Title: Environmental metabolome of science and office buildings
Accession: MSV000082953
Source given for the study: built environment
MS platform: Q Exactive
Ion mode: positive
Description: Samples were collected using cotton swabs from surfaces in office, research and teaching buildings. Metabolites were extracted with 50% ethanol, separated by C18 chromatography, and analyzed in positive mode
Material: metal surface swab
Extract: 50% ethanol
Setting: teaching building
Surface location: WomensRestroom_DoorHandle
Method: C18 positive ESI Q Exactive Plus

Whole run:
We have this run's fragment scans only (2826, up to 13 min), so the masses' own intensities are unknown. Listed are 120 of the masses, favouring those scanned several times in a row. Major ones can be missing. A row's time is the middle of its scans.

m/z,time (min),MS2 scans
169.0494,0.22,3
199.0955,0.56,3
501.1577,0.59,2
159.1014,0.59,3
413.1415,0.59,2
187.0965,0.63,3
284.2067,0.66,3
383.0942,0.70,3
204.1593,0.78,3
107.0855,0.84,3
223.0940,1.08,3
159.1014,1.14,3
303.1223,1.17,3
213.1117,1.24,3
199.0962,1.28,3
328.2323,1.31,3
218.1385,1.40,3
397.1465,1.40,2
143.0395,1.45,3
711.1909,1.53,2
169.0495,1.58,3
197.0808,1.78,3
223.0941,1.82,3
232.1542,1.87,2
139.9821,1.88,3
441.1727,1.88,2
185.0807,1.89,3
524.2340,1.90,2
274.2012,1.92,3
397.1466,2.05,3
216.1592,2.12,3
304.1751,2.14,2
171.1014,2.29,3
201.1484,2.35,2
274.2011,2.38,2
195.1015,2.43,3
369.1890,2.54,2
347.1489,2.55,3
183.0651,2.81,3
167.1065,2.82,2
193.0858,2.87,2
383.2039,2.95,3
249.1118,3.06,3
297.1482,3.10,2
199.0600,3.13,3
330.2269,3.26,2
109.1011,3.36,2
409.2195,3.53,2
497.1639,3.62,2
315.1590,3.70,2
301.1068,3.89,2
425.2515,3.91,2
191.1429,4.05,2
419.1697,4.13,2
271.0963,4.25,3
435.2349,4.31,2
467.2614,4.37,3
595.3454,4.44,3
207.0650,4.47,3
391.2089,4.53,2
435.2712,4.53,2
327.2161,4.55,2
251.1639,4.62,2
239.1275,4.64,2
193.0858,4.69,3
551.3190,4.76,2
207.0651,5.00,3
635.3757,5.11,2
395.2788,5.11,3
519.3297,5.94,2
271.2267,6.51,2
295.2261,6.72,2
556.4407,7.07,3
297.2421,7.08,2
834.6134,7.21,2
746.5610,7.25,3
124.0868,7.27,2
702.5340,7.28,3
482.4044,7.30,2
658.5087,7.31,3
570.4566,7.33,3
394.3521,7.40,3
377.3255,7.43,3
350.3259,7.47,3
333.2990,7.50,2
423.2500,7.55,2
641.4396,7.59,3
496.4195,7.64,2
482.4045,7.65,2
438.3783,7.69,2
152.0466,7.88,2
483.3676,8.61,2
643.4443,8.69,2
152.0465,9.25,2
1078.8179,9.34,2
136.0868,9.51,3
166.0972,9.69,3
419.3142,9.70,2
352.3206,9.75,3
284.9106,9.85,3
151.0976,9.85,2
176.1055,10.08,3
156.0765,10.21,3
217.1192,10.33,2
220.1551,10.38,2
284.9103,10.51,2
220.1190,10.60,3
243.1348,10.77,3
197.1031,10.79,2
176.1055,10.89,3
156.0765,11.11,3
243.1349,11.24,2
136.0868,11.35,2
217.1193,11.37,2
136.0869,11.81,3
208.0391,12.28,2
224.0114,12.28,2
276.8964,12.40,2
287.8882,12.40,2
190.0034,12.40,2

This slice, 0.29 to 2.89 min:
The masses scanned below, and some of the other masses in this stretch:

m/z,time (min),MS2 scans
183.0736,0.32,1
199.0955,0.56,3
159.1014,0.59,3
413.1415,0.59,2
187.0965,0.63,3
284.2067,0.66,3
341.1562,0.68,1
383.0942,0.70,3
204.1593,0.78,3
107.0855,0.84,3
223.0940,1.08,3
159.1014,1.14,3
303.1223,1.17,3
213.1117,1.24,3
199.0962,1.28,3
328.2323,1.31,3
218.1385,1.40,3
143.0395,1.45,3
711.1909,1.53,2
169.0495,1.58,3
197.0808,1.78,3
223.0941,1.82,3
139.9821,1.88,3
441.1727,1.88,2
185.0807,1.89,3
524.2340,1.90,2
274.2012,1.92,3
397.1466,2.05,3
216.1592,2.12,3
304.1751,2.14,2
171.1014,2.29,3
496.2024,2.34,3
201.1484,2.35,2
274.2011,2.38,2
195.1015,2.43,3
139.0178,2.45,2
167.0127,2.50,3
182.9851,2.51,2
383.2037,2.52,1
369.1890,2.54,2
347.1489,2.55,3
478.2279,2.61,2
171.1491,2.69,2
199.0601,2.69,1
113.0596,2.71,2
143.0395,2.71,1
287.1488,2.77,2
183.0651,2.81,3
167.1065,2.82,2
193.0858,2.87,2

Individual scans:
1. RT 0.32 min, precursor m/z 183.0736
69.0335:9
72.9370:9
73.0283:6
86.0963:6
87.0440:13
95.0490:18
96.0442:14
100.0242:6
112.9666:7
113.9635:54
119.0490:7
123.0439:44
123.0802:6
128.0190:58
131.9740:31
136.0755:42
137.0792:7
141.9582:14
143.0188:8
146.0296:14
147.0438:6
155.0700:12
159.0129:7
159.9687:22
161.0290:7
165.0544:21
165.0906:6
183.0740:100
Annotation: The ion is C6H12N2NaO3+. This ion alone may not settle the call. Much of the strong signal is not assigned to this ion.

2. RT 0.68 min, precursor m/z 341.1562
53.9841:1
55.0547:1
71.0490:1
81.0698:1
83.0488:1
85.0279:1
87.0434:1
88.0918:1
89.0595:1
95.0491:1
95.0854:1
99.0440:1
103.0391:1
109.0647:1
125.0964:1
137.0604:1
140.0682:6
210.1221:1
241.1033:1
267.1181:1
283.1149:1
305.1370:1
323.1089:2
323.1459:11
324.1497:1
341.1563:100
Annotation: Best ion formula, uncertain: C15H26NaO7+.
Peak assignments:
55.0547 C4H7+
71.0490 C4H7O+
81.0698 C6H9+
83.0488 C5H7O+
85.0279 C4H5O2+
87.0434 C4H7O2+
89.0595 C4H9O2+
95.0491 C6H7O+
95.0854 C7H11+
99.0440 C5H7O2+
103.0391 C4H7O3+
109.0647 C7H9O+
137.0604 C8H9O2+
283.1149 C12H20NaO6+
323.1459 C15H24NaO6+
341.1563 C15H26NaO7+ precursor

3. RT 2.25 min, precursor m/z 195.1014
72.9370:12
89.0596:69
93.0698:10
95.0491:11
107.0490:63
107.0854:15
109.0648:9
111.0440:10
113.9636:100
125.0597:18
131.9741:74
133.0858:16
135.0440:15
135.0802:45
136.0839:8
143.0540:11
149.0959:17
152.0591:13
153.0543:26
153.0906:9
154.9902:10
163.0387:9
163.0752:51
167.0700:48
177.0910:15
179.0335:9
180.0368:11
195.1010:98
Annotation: Likely formula C11H14O3 ([M+H]+, ion C11H15O3+).
Peak assignments:
93.0698 C7H9+
95.0491 C6H7O+
107.0490 C7H7O+
107.0854 C8H11+
109.0648 C7H9O+
111.0440 C6H7O2+
125.0597 C7H9O2+
135.0440 C8H7O2+
135.0802 C9H11O+
149.0959 C10H13O+
153.0543 C8H9O3+
153.0906 C9H13O2+
163.0752 C10H11O2+
167.0700 C9H11O3+
177.0910 C11H13O2+
195.1010 C11H15O3+ precursor

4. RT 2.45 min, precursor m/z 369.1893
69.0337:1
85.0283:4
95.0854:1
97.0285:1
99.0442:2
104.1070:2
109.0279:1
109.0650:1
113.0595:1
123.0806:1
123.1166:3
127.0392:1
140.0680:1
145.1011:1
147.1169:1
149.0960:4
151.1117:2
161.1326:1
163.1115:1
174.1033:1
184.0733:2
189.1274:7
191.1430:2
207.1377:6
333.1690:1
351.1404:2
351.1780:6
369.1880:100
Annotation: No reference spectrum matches. Formula: undetermined. Precursor loses H2O to 351.1780, C6H10O5 to 207.1377. Low-mass fragments fit 163.1115 C11H15O+, 161.1326 C12H17+, 151.1117 C10H15O+, 149.0960 C10H13O+, 147.1169 C11H15+, 145.1011 C11H13+, 127.0392 C6H7O3+, 123.1166 C9H15+, 113.0595 C6H9O2+, 109.0650 C7H9O+, 109.0279 C6H5O2+, 104.1070 C5H14NO+, 99.0442 C5H7O2+, 97.0285 C5H5O2+, 95.0854 C7H11+, 85.0283 C4H5O2+, 69.0337 C4H5O+.

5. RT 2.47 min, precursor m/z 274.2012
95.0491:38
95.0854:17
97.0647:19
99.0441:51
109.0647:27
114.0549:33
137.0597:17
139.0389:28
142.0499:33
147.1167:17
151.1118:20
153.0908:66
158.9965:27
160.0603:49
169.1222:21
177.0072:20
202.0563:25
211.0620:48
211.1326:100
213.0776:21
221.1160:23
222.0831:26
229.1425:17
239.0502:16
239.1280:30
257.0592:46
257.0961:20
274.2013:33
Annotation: Best ion formula, uncertain: C14H28NO4+.
Peak assignments:
95.0491 C6H7O+
95.0854 C7H11+
97.0647 C6H9O+
99.0441 C5H7O2+
109.0647 C7H9O+
137.0597 C8H9O2+
139.0389 C7H7O3+
147.1167 C11H15+
160.0603 C6H10NO4+
169.1222 C10H17O2+
211.1326 C12H19O3+
229.1425 C12H21O4+
274.2013 C14H28NO4+ precursor

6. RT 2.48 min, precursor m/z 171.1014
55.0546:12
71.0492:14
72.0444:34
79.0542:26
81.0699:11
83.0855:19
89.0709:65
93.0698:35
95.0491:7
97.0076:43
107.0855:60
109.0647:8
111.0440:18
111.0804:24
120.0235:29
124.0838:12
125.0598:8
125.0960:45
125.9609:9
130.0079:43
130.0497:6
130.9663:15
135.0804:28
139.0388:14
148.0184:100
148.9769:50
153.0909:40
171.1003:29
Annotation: Likely formula C9H14O3 ([M+H]+, ion C9H15O3+).

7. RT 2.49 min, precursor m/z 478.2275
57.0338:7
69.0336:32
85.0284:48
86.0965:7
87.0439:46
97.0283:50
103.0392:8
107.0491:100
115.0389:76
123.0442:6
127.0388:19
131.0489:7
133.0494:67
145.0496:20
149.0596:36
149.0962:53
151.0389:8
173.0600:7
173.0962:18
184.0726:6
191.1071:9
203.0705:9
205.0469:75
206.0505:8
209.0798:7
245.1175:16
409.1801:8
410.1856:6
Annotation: Tentatively CC(CCc1ccc(O)cc1)OC1OC(COC2OCC(O)(CO)C2O)C(O)C(O)C1O or a related isomer (C21H32O11, [M+NH4]+). Class: Fatty Acyls.
Peak assignments:
57.0338 C3H5O+
69.0336 C4H5O+
85.0284 C4H5O2+
87.0439 C4H7O2+
97.0283 C5H5O2+
103.0392 C4H7O3+
107.0491 C7H7O+
115.0389 C5H7O3+
123.0442 C7H7O2+
127.0388 C6H7O3+
131.0489 C9H7O+
133.0494 C5H9O4+
145.0496 C6H9O4+
149.0596 C9H9O2+
149.0962 C10H13O+
151.0389 C8H7O3+
173.0600 C11H9O2+
173.0962 C12H13O+
191.1071 C12H15O2+
203.0705 C12H11O3+
209.0798 C11H13O4+
245.1175 C15H17O3+
Ranked candidates for C21H32O11 [M+NH4]+:
CC(CCc1ccc(O)cc1)OC1OC(COC2OCC(O)(CO)C2O)C(O)C(O)C1O 0.17
other 0.83

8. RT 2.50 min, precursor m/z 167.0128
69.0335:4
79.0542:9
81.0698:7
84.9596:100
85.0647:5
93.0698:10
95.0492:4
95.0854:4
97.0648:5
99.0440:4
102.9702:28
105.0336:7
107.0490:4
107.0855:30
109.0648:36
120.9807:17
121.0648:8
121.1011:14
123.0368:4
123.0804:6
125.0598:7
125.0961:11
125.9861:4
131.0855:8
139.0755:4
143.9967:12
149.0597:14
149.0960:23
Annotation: Likely calcium adduct ion: CaC5H7N2O2+.

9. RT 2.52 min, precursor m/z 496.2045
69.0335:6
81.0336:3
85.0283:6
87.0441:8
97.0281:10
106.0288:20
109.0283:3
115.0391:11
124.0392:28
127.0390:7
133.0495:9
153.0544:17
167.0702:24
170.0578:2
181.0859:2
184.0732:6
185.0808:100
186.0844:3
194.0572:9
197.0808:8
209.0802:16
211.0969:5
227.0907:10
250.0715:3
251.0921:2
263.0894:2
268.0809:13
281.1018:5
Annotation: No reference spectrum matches. Formula: undetermined. Low-mass fragments fit 167.0702 C9H11O3+, 153.0544 C8H9O3+, 133.0495 C5H9O4+, 127.0390 C6H7O3+, 124.0392 C6H6NO2+, 115.0391 C5H7O3+, 97.0281 C5H5O2+, 87.0441 C4H7O2+, 85.0283 C4H5O2+, 69.0335 C4H5O+.

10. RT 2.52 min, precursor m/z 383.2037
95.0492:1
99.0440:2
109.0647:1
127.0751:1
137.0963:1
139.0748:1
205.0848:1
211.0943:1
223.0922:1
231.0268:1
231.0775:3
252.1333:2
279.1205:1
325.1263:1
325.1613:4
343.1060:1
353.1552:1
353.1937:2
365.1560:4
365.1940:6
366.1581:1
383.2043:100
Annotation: Likely formula C18H32O7 ([M+Na]+, ion C18H32NaO7+).
Peak assignments:
95.0492 C6H7O+
99.0440 C5H7O2+
109.0647 C7H9O+
127.0751 C7H11O2+
137.0963 C9H13O+
139.0748 C8H11O2+
205.0848 C12H13O3+
211.0943 C9H16NaO4+
279.1205 C13H20NaO5+
325.1263 C14H22NaO7+
325.1613 C15H26NaO6+
353.1937 C17H30NaO6+
365.1940 C18H30NaO6+
383.2043 C18H32NaO7+ precursor

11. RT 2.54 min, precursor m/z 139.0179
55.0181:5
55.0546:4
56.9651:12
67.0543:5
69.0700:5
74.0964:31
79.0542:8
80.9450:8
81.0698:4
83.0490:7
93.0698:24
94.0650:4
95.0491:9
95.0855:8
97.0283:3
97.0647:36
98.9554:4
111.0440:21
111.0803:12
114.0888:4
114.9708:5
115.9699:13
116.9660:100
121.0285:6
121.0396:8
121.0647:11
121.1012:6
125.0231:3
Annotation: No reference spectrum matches. Formula: undetermined.

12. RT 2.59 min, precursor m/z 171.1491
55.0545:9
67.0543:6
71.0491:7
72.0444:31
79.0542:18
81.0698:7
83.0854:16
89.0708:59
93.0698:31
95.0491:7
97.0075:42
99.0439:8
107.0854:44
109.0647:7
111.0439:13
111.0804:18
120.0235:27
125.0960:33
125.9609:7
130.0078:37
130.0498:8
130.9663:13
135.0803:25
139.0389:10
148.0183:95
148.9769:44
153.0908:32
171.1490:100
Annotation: Best ion formula, uncertain: C9H19N2O+. This scan alone may not settle the call.

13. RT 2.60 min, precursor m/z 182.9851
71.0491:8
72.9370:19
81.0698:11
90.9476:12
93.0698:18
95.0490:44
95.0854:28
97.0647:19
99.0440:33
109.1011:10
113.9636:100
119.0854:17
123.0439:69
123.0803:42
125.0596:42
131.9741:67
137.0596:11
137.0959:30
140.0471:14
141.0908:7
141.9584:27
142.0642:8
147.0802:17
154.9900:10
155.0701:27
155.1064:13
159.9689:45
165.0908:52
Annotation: Likely iron adduct ion: FeC5H7N2O2+.

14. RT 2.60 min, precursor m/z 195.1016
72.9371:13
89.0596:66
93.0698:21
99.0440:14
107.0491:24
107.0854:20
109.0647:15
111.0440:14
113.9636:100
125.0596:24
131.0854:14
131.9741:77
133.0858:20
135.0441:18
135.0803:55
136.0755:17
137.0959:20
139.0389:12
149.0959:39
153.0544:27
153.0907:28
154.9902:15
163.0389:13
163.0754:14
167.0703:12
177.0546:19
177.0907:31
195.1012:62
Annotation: Likely formula C11H14O3 ([M+H]+, ion C11H15O3+).
Peak assignments:
93.0698 C7H9+
99.0440 C5H7O2+
107.0491 C7H7O+
107.0854 C8H11+
109.0647 C7H9O+
111.0440 C6H7O2+
125.0596 C7H9O2+
131.0854 C10H11+
135.0441 C8H7O2+
135.0803 C9H11O+
137.0959 C9H13O+
139.0389 C7H7O3+
149.0959 C10H13O+
153.0544 C8H9O3+
153.0907 C9H13O2+
163.0754 C10H11O2+
167.0703 C9H11O3+
177.0907 C11H13O2+
195.1012 C11H15O3+ precursor

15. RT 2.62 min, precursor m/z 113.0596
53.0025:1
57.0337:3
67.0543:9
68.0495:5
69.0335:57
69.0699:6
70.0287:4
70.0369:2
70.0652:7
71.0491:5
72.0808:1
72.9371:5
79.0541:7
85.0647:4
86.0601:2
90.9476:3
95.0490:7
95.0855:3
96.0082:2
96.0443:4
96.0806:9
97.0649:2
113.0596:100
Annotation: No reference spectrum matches. Formula: undetermined. Precursor loses H2O to 95.0490, CO2 to 69.0699, CH2O2 to 67.0543. Low-mass fragments fit 95.0490 C6H7O+, 85.0647 C5H9O+, 79.0541 C6H7+, 71.0491 C4H7O+, 70.0287 C3H4NO+, 69.0699 C5H9+, 69.0335 C4H5O+, 68.0495 C4H6N+, 67.0543 C5H7+.

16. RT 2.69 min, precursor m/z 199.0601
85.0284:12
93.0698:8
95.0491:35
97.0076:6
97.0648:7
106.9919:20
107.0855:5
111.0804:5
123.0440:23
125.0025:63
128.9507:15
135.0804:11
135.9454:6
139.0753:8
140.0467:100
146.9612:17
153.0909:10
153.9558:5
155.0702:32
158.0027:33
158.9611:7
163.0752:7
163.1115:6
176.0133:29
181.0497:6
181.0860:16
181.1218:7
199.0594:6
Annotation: Likely formula C9H10O5 ([M+H]+, ion C9H11O5+).

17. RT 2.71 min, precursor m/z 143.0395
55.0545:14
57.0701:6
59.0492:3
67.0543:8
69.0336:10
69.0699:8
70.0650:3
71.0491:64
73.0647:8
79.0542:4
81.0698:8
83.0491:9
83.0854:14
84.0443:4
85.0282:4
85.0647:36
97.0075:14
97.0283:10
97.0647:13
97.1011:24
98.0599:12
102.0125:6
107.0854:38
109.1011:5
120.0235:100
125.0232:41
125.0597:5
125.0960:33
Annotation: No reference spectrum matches. Formula: undetermined. Low-mass fragments fit 98.0599 C5H8NO+, 97.0647 C6H9O+, 83.0491 C5H7O+, 81.0698 C6H9+, 71.0491 C4H7O+, 69.0699 C5H9+, 69.0336 C4H5O+, 67.0543 C5H7+.

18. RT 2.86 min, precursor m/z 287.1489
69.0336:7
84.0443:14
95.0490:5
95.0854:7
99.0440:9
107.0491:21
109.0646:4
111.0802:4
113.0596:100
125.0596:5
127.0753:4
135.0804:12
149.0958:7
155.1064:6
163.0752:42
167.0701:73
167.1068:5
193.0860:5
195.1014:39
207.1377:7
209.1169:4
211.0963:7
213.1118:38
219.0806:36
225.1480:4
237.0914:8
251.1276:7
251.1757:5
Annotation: Best ion formula, uncertain: C14H23O6+.
Peak assignments:
69.0336 C4H5O+
95.0490 C6H7O+
95.0854 C7H11+
99.0440 C5H7O2+
107.0491 C7H7O+
109.0646 C7H9O+
111.0802 C7H11O+
113.0596 C6H9O2+
125.0596 C7H9O2+
127.0753 C7H11O2+
135.0804 C9H11O+
149.0958 C10H13O+
155.1064 C9H15O2+
167.0701 C9H11O3+
167.1068 C10H15O2+
193.0860 C11H13O3+
195.1014 C11H15O3+
207.1377 C13H19O2+
209.1169 C12H17O3+
211.0963 C11H15O4+
213.1118 C11H17O4+
225.1480 C13H21O3+
251.1276 C14H19O4+
Ranked candidates for C14H22O6 [M+H]+:
C=C(C)C(=O)OCCOCCOCCOC(=O)C(=C)C 0.11
other 0.89

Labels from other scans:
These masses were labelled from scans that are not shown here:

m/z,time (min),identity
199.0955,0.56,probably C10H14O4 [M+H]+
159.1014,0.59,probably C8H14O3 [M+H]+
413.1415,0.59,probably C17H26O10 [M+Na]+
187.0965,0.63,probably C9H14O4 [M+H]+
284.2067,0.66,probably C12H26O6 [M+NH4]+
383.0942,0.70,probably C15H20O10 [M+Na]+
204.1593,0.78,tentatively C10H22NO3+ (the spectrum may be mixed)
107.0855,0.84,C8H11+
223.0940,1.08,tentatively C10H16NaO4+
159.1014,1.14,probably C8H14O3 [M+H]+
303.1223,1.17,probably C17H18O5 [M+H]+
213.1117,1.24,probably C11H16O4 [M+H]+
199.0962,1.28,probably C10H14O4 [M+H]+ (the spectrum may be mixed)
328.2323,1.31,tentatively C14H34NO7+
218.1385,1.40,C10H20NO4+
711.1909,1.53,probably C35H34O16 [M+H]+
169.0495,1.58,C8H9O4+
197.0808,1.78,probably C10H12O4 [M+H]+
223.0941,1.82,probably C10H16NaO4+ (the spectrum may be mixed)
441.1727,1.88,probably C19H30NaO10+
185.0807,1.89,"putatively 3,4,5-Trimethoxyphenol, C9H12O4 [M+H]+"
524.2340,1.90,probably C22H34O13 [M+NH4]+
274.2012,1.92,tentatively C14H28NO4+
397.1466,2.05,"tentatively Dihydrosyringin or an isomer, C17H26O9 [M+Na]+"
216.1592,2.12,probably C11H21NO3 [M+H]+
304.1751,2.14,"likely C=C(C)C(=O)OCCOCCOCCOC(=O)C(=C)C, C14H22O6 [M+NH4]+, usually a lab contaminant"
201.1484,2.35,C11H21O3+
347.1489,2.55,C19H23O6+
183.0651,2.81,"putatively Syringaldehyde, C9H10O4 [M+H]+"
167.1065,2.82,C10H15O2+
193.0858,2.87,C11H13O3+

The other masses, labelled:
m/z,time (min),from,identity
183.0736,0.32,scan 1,probably C6H12N2NaO3+ (the spectrum may be mixed)
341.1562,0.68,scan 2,tentatively C15H26NaO7+
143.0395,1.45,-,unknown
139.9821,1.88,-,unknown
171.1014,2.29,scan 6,probably C9H14O3 [M+H]+
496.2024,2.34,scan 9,unknown
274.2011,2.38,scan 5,tentatively C14H28NO4+
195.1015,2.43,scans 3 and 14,probably C11H14O3 [M+H]+
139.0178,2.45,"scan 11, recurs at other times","unknown (perhaps background, or a peak's tail)"
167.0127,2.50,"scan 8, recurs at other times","probably a calcium adduct ion (perhaps background, or a peak's tail)"
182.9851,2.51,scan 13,probably an iron adduct ion
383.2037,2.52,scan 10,probably C18H32O7 [M+Na]+
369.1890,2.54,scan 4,unknown
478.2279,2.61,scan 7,"tentatively CC(CCc1ccc(O)cc1)OC1OC(COC2OCC(O)(CO)C2O)C(O)C(O)C1O or an isomer, C21H32O11 [M+NH4]+"
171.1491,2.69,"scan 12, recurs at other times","tentatively C9H19N2O+ (perhaps background, or a peak's tail)"
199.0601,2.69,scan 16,probably C9H10O5 [M+H]+
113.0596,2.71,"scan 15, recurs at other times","unknown (perhaps background, or a peak's tail)"
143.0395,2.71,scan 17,unknown
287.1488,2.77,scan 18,tentatively C14H23O6+